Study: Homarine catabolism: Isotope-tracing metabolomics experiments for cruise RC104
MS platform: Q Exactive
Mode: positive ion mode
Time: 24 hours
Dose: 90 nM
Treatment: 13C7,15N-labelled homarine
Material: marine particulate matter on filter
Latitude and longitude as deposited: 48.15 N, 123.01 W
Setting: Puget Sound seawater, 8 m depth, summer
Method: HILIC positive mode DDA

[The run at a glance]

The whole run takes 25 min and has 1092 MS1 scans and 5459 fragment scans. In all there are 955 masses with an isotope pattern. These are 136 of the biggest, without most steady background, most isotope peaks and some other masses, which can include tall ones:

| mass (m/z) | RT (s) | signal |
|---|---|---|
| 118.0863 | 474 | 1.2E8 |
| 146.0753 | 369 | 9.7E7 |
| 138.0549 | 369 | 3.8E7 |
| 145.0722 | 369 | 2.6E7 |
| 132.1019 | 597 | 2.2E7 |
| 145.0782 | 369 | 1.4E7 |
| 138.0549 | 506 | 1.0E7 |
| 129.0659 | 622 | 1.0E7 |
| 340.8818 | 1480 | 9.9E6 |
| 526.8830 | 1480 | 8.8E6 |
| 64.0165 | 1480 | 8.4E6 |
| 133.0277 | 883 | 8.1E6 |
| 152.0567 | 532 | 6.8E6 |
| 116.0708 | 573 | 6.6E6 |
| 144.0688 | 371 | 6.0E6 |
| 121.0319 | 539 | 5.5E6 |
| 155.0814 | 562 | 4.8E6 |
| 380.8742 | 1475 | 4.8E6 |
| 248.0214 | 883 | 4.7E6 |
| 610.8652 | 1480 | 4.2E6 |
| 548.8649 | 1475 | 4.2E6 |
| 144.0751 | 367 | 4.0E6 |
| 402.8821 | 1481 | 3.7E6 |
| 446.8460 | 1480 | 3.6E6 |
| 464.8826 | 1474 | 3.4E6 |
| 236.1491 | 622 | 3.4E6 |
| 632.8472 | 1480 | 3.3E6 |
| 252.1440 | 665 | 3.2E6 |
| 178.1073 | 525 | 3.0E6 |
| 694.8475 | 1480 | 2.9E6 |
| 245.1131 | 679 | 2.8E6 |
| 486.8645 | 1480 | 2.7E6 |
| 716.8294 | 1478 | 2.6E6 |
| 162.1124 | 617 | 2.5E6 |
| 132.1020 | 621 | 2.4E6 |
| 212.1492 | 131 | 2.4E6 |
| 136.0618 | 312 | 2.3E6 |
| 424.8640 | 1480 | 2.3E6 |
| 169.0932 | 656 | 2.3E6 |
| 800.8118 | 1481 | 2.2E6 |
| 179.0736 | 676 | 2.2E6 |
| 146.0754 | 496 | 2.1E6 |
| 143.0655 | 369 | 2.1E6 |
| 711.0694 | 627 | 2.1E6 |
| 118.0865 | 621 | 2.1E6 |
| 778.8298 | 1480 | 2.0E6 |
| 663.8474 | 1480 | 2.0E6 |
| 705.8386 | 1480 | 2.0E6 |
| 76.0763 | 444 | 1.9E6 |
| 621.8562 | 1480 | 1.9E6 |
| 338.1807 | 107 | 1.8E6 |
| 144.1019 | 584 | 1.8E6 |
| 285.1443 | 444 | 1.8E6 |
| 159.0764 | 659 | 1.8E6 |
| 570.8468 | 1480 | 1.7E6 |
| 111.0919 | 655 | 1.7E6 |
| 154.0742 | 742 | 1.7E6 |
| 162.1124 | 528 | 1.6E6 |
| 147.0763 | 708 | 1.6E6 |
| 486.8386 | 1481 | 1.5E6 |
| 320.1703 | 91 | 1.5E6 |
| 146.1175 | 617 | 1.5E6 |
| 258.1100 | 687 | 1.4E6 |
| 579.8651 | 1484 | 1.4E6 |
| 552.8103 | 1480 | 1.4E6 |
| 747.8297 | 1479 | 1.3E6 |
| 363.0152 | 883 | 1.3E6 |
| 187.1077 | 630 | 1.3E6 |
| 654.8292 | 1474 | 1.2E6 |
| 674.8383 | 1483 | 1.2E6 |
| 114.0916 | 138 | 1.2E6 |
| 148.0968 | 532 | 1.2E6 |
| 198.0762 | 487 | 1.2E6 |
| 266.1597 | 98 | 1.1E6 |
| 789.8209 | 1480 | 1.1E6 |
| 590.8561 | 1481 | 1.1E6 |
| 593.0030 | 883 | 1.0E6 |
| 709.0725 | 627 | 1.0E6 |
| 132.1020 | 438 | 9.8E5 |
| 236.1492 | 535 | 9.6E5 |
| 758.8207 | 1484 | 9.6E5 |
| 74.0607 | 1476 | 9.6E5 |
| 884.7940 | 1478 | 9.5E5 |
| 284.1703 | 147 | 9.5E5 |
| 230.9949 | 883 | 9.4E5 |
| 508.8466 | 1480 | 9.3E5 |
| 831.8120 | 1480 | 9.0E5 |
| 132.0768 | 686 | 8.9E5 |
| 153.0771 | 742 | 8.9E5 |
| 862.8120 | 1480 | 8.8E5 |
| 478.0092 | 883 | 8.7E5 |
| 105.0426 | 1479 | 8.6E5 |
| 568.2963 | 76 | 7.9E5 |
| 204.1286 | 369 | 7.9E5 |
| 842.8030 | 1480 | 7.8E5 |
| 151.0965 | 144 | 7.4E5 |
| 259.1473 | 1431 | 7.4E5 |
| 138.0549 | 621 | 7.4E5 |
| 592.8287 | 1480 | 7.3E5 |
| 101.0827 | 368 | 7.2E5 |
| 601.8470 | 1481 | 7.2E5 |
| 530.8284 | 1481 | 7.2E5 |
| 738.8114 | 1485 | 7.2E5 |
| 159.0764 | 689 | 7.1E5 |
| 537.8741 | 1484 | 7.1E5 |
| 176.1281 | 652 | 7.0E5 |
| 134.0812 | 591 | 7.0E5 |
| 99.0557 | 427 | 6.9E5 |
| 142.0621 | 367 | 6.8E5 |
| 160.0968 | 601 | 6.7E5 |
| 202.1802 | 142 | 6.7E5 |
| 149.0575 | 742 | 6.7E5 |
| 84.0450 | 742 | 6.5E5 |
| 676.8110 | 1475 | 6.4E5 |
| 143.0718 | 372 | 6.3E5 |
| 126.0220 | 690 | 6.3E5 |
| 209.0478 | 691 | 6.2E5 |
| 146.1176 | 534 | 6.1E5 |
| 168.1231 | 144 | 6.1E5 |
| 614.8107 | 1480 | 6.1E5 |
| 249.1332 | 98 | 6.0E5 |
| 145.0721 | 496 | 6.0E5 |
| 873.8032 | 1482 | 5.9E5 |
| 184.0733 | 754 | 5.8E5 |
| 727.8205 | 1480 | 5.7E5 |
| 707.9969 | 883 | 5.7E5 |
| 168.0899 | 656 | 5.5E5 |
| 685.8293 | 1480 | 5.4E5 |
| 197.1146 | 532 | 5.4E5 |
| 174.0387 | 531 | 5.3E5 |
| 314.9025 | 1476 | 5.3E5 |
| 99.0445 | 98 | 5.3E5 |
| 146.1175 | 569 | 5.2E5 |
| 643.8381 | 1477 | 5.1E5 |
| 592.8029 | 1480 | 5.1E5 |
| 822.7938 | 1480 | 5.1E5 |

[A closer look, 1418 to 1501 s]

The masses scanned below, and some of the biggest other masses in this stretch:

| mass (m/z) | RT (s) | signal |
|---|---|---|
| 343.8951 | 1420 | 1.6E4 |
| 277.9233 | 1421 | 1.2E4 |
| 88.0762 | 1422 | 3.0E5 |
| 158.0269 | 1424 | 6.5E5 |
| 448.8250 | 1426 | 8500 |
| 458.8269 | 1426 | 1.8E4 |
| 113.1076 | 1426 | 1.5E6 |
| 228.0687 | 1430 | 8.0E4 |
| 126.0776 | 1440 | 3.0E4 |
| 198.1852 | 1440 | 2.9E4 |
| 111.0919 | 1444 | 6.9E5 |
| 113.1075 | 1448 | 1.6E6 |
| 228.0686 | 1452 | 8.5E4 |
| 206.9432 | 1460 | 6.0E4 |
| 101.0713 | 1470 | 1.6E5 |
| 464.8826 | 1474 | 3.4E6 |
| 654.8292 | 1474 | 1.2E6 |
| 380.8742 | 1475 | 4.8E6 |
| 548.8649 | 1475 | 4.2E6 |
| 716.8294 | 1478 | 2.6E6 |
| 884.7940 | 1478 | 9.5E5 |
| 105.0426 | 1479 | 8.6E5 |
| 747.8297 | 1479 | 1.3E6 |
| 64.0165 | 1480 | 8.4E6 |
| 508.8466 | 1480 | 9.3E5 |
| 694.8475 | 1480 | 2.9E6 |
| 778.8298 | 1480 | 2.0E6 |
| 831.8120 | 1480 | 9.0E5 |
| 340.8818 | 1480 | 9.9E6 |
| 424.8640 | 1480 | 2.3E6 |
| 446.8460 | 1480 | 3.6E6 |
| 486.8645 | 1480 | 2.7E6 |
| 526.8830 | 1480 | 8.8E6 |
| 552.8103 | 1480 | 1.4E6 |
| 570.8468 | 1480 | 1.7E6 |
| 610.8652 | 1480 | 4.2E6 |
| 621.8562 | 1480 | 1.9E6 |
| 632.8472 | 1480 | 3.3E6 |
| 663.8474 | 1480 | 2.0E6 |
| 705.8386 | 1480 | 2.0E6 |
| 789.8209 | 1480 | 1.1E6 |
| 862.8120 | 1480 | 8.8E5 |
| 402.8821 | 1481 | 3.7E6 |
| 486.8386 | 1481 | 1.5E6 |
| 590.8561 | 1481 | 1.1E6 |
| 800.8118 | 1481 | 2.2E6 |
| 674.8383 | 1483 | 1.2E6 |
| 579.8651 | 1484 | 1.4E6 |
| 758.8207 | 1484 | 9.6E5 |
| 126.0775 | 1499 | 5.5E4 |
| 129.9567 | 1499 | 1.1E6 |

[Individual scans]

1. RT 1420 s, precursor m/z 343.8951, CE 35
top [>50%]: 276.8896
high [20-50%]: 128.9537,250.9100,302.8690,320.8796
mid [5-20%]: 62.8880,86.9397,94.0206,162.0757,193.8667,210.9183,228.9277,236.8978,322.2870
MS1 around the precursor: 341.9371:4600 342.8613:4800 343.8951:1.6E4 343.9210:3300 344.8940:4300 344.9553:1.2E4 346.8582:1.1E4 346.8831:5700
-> Likely inorganic or metal-containing ion.

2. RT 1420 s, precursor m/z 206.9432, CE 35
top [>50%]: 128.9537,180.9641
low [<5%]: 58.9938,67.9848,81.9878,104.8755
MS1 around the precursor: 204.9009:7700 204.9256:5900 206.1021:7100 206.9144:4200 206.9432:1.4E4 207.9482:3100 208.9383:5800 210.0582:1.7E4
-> Likely inorganic or metal-containing ion.

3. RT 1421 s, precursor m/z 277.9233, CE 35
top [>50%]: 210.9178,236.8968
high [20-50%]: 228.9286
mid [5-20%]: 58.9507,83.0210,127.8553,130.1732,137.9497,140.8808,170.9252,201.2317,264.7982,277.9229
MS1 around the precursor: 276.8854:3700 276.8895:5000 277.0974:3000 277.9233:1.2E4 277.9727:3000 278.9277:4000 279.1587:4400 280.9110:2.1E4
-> Likely inorganic or metal-containing ion.

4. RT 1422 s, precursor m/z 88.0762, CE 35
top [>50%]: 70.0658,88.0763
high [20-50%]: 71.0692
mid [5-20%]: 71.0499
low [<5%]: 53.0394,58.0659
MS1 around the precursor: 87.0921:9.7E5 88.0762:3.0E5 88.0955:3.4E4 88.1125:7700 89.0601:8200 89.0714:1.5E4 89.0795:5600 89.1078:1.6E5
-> Ion C4H10NO+, likely [M+H]+ of C4H9NO; structure open.
Chance of each structure for C4H9NO [M+H]+:
  3-aminobut-3-en-2-ol, C=C(N)C(C)O (8%)
  2-(methylideneamino)propan-1-ol, C=NC(C)CO (3%)
  something else (89%)
Assigned peaks:
  70.0658 = C4H8N+ loss of H2O
  71.0499 = C4H7O+ loss of NH3
  88.0763 = C4H10NO+ precursor

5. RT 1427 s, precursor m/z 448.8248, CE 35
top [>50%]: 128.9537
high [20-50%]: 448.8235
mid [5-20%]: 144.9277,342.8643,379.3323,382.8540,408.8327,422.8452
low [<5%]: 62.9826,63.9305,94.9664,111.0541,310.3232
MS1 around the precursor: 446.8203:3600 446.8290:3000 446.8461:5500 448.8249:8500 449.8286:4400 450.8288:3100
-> Likely inorganic or metal-containing ion.

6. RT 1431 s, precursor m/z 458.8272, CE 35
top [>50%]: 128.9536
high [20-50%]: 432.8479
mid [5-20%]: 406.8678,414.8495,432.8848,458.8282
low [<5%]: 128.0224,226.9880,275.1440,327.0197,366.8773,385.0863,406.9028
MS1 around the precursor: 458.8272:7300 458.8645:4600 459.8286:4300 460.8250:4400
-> Likely inorganic or metal-containing ion.

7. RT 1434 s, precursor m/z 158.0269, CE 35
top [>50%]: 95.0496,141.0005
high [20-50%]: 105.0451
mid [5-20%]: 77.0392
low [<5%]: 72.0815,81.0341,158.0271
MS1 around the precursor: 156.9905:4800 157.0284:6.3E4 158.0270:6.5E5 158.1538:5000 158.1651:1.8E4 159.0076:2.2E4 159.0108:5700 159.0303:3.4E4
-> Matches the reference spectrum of Benzenesulfonamide. Formula C6H7NO2S, ion [M+H]+, structure N=S(=O)(O)c1ccccc1. Isomers are not excluded.
Assigned peaks:
  77.0392 = C6H5+ phenyl
  81.0341 = C5H5O+ loss of CH3NOS
  95.0496 = C6H7O+ loss of HNOS
  141.0005 = C6H5O2S+ loss of NH3
  158.0271 = C6H8NO2S+ precursor

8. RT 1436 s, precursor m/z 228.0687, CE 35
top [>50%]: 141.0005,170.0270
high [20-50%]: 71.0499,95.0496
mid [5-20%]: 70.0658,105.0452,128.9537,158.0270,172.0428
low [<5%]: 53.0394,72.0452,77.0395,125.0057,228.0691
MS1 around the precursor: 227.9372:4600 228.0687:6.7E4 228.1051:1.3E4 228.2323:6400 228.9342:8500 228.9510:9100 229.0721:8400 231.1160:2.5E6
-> Ion C10H14NO3S+, likely [M+H]+ of C10H13NO3S; structure open. Likely class: Benzene and substituted derivatives.
Chance of each structure for C10H13NO3S [M+H]+:
  N-(3-oxobutyl)benzenesulfonamide, CC(=O)CCNS(=O)(=O)c1ccccc1 (17%)
  something else (83%)
Assigned peaks:
  70.0658 = C4H8N+
  71.0499 = C4H7O+
  95.0496 = C6H7O+
  141.0005 = C6H5O2S+ loss of C4H9NO
  158.0270 = C6H8NO2S+ loss of C4H6O
  170.0270 = C7H8NO2S+ loss of C3H6O
  172.0428 = C7H10NO2S+ loss of C3H4O
  228.0691 = C10H14NO3S+ precursor

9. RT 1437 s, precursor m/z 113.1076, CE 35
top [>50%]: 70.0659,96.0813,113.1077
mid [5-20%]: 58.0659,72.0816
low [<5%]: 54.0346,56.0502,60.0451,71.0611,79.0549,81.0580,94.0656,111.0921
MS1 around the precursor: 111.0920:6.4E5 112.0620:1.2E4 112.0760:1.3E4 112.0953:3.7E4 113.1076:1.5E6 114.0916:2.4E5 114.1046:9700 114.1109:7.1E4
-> Ion C6H13N2+, likely [M+H]+ of C6H12N2; structure open.
Assigned peaks:
  58.0659 = C3H8N+ loss of C3H5N
  70.0659 = C4H8N+ loss of C2H5N
  72.0816 = C4H10N+ loss of C2H3N
  96.0813 = C6H10N+ loss of NH3
  113.1077 = C6H13N2+ precursor

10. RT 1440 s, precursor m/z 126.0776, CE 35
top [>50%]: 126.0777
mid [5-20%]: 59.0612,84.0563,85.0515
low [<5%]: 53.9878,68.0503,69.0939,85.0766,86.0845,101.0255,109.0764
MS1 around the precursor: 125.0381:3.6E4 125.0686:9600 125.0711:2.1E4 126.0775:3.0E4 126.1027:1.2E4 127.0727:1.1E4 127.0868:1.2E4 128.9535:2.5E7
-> Composition C4H8N5+; not identified further. Likely class: Triazines.
Assigned peaks:
  59.0612 = C2H7N2+ loss of C2HN3
  84.0563 = C3H6N3+ loss of CH2N2
  126.0777 = C4H8N5+ precursor

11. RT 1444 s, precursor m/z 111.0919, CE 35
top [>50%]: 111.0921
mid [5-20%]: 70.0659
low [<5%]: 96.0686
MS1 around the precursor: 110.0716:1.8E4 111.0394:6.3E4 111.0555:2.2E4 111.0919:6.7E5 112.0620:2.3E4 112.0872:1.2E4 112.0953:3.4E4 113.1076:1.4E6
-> Composition C6H11N2+; not identified further.
Assigned peaks:
  70.0659 = C4H8N+ loss of C2H3N
  111.0921 = C6H11N2+ precursor

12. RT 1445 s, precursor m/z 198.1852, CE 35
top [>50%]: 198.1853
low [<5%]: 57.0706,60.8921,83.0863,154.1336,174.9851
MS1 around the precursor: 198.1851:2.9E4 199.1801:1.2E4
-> Composition C12H24NO+; not identified further.
Assigned peaks:
  57.0706 = C4H9+
  83.0863 = C6H11+
  198.1853 = C12H24NO+ precursor

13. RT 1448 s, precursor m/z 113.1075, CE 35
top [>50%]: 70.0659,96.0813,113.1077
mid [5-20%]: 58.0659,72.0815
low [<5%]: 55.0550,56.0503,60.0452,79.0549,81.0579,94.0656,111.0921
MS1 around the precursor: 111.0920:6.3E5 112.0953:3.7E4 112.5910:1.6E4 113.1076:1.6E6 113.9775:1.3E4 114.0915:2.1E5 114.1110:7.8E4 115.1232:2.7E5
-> Ion C6H13N2+, likely [M+H]+ of C6H12N2; structure open.
Assigned peaks:
  56.0503 = C3H6N+ loss of C3H7N
  58.0659 = C3H8N+ loss of C3H5N
  70.0659 = C4H8N+ loss of C2H5N
  72.0815 = C4H10N+ loss of C2H3N
  96.0813 = C6H10N+ loss of NH3
  113.1077 = C6H13N2+ precursor

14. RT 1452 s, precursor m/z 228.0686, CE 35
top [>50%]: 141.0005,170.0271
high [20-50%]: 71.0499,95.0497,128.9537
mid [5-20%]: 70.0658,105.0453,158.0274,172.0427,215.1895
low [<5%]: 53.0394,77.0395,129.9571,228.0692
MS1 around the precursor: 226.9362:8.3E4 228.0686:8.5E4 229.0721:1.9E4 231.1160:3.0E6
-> Ion C10H14NO3S+, likely [M+H]+ of C10H13NO3S; structure open.
Chance of each structure for C10H13NO3S [M+H]+:
  N-(3-oxobutyl)benzenesulfonamide, CC(=O)CCNS(=O)(=O)c1ccccc1 (17%)
  something else (83%)
Assigned peaks:
  53.0394 = C4H5+
  70.0658 = C4H8N+
  71.0499 = C4H7O+
  95.0497 = C6H7O+
  141.0005 = C6H5O2S+ loss of C4H9NO
  158.0274 = C6H8NO2S+ loss of C4H6O
  170.0271 = C7H8NO2S+ loss of C3H6O
  172.0427 = C7H10NO2S+ loss of C3H4O
  228.0692 = C10H14NO3S+ precursor

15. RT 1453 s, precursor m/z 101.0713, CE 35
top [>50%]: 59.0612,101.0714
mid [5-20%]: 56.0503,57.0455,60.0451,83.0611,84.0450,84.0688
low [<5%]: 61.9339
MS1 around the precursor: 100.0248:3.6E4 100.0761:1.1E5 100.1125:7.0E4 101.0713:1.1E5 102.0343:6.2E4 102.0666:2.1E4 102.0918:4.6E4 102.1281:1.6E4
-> Precursor loses C2H2O to 59.0612, CH3NO to 56.0503. By mass alone: 84.0450 C4H6NO+, 83.0611 C4H7N2+. Formula: undetermined. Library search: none.

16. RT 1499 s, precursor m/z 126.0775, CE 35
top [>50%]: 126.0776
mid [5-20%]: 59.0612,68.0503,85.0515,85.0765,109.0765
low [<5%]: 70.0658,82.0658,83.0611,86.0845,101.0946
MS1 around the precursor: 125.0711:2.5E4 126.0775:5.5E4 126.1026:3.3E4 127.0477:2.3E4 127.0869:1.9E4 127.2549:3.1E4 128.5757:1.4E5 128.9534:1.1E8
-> Composition C4H8N5+; not identified further.

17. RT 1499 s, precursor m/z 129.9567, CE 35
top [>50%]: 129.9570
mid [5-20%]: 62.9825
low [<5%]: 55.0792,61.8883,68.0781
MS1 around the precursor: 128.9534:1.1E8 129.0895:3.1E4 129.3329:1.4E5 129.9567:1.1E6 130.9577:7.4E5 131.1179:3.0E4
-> Likely inorganic or metal-containing ion.

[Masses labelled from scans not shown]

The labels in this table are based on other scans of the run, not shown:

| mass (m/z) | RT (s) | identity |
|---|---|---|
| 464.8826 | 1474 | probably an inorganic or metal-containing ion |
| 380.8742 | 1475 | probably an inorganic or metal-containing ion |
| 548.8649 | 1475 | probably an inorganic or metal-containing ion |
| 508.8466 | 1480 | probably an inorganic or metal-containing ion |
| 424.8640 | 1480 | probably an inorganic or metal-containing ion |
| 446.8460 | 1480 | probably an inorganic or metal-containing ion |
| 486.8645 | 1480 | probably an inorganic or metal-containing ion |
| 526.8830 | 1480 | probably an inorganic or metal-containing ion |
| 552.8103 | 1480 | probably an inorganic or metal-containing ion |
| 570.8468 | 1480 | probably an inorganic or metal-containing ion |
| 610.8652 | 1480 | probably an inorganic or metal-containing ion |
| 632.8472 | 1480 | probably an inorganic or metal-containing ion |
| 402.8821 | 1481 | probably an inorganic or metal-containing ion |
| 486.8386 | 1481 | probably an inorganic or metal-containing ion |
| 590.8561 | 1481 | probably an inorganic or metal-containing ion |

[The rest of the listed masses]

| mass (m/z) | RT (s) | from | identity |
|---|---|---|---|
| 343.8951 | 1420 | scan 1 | probably an inorganic or metal-containing ion |
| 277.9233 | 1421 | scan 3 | probably an inorganic or metal-containing ion |
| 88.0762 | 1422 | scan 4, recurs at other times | probably C4H9NO [M+H]+ (perhaps background, or a peak's tail) |
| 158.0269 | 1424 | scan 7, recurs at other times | putatively Benzenesulfonamide, C6H7NO2S [M+H]+ (perhaps background, or a peak's tail) |
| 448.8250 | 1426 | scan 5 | probably an inorganic or metal-containing ion |
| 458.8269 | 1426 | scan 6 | probably an inorganic or metal-containing ion |
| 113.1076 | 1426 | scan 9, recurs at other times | probably C6H12N2 [M+H]+ (perhaps background, or a peak's tail) |
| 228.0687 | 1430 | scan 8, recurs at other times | probably C10H13NO3S [M+H]+ (perhaps background, or a peak's tail) |
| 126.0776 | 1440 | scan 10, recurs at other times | C4H8N5+ (perhaps background, or a peak's tail) |
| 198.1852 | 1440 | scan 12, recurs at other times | C12H24NO+ (perhaps background, or a peak's tail) |
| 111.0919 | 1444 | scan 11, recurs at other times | C6H11N2+ (perhaps background, or a peak's tail) |
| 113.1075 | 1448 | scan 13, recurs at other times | probably C6H12N2 [M+H]+ (perhaps background, or a peak's tail) |
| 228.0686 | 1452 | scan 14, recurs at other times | probably C10H13NO3S [M+H]+ (perhaps background, or a peak's tail) |
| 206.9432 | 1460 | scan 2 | probably an inorganic or metal-containing ion |
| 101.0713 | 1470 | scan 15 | unlabelled |
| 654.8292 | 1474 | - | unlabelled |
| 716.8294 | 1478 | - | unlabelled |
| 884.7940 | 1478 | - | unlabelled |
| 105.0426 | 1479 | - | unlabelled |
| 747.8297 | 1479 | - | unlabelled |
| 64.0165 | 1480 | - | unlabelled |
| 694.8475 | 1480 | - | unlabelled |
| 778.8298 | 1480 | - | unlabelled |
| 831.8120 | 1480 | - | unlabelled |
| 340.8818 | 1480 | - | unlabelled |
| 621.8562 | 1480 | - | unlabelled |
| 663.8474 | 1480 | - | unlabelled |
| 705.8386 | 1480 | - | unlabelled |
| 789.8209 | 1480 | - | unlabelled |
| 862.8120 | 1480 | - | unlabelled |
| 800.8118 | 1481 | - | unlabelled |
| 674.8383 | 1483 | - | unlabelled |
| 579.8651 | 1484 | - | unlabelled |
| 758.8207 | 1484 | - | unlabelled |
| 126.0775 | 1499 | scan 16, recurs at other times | probably C4H8N5+ (perhaps background, or a peak's tail) |
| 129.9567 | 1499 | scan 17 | probably an inorganic or metal-containing ion |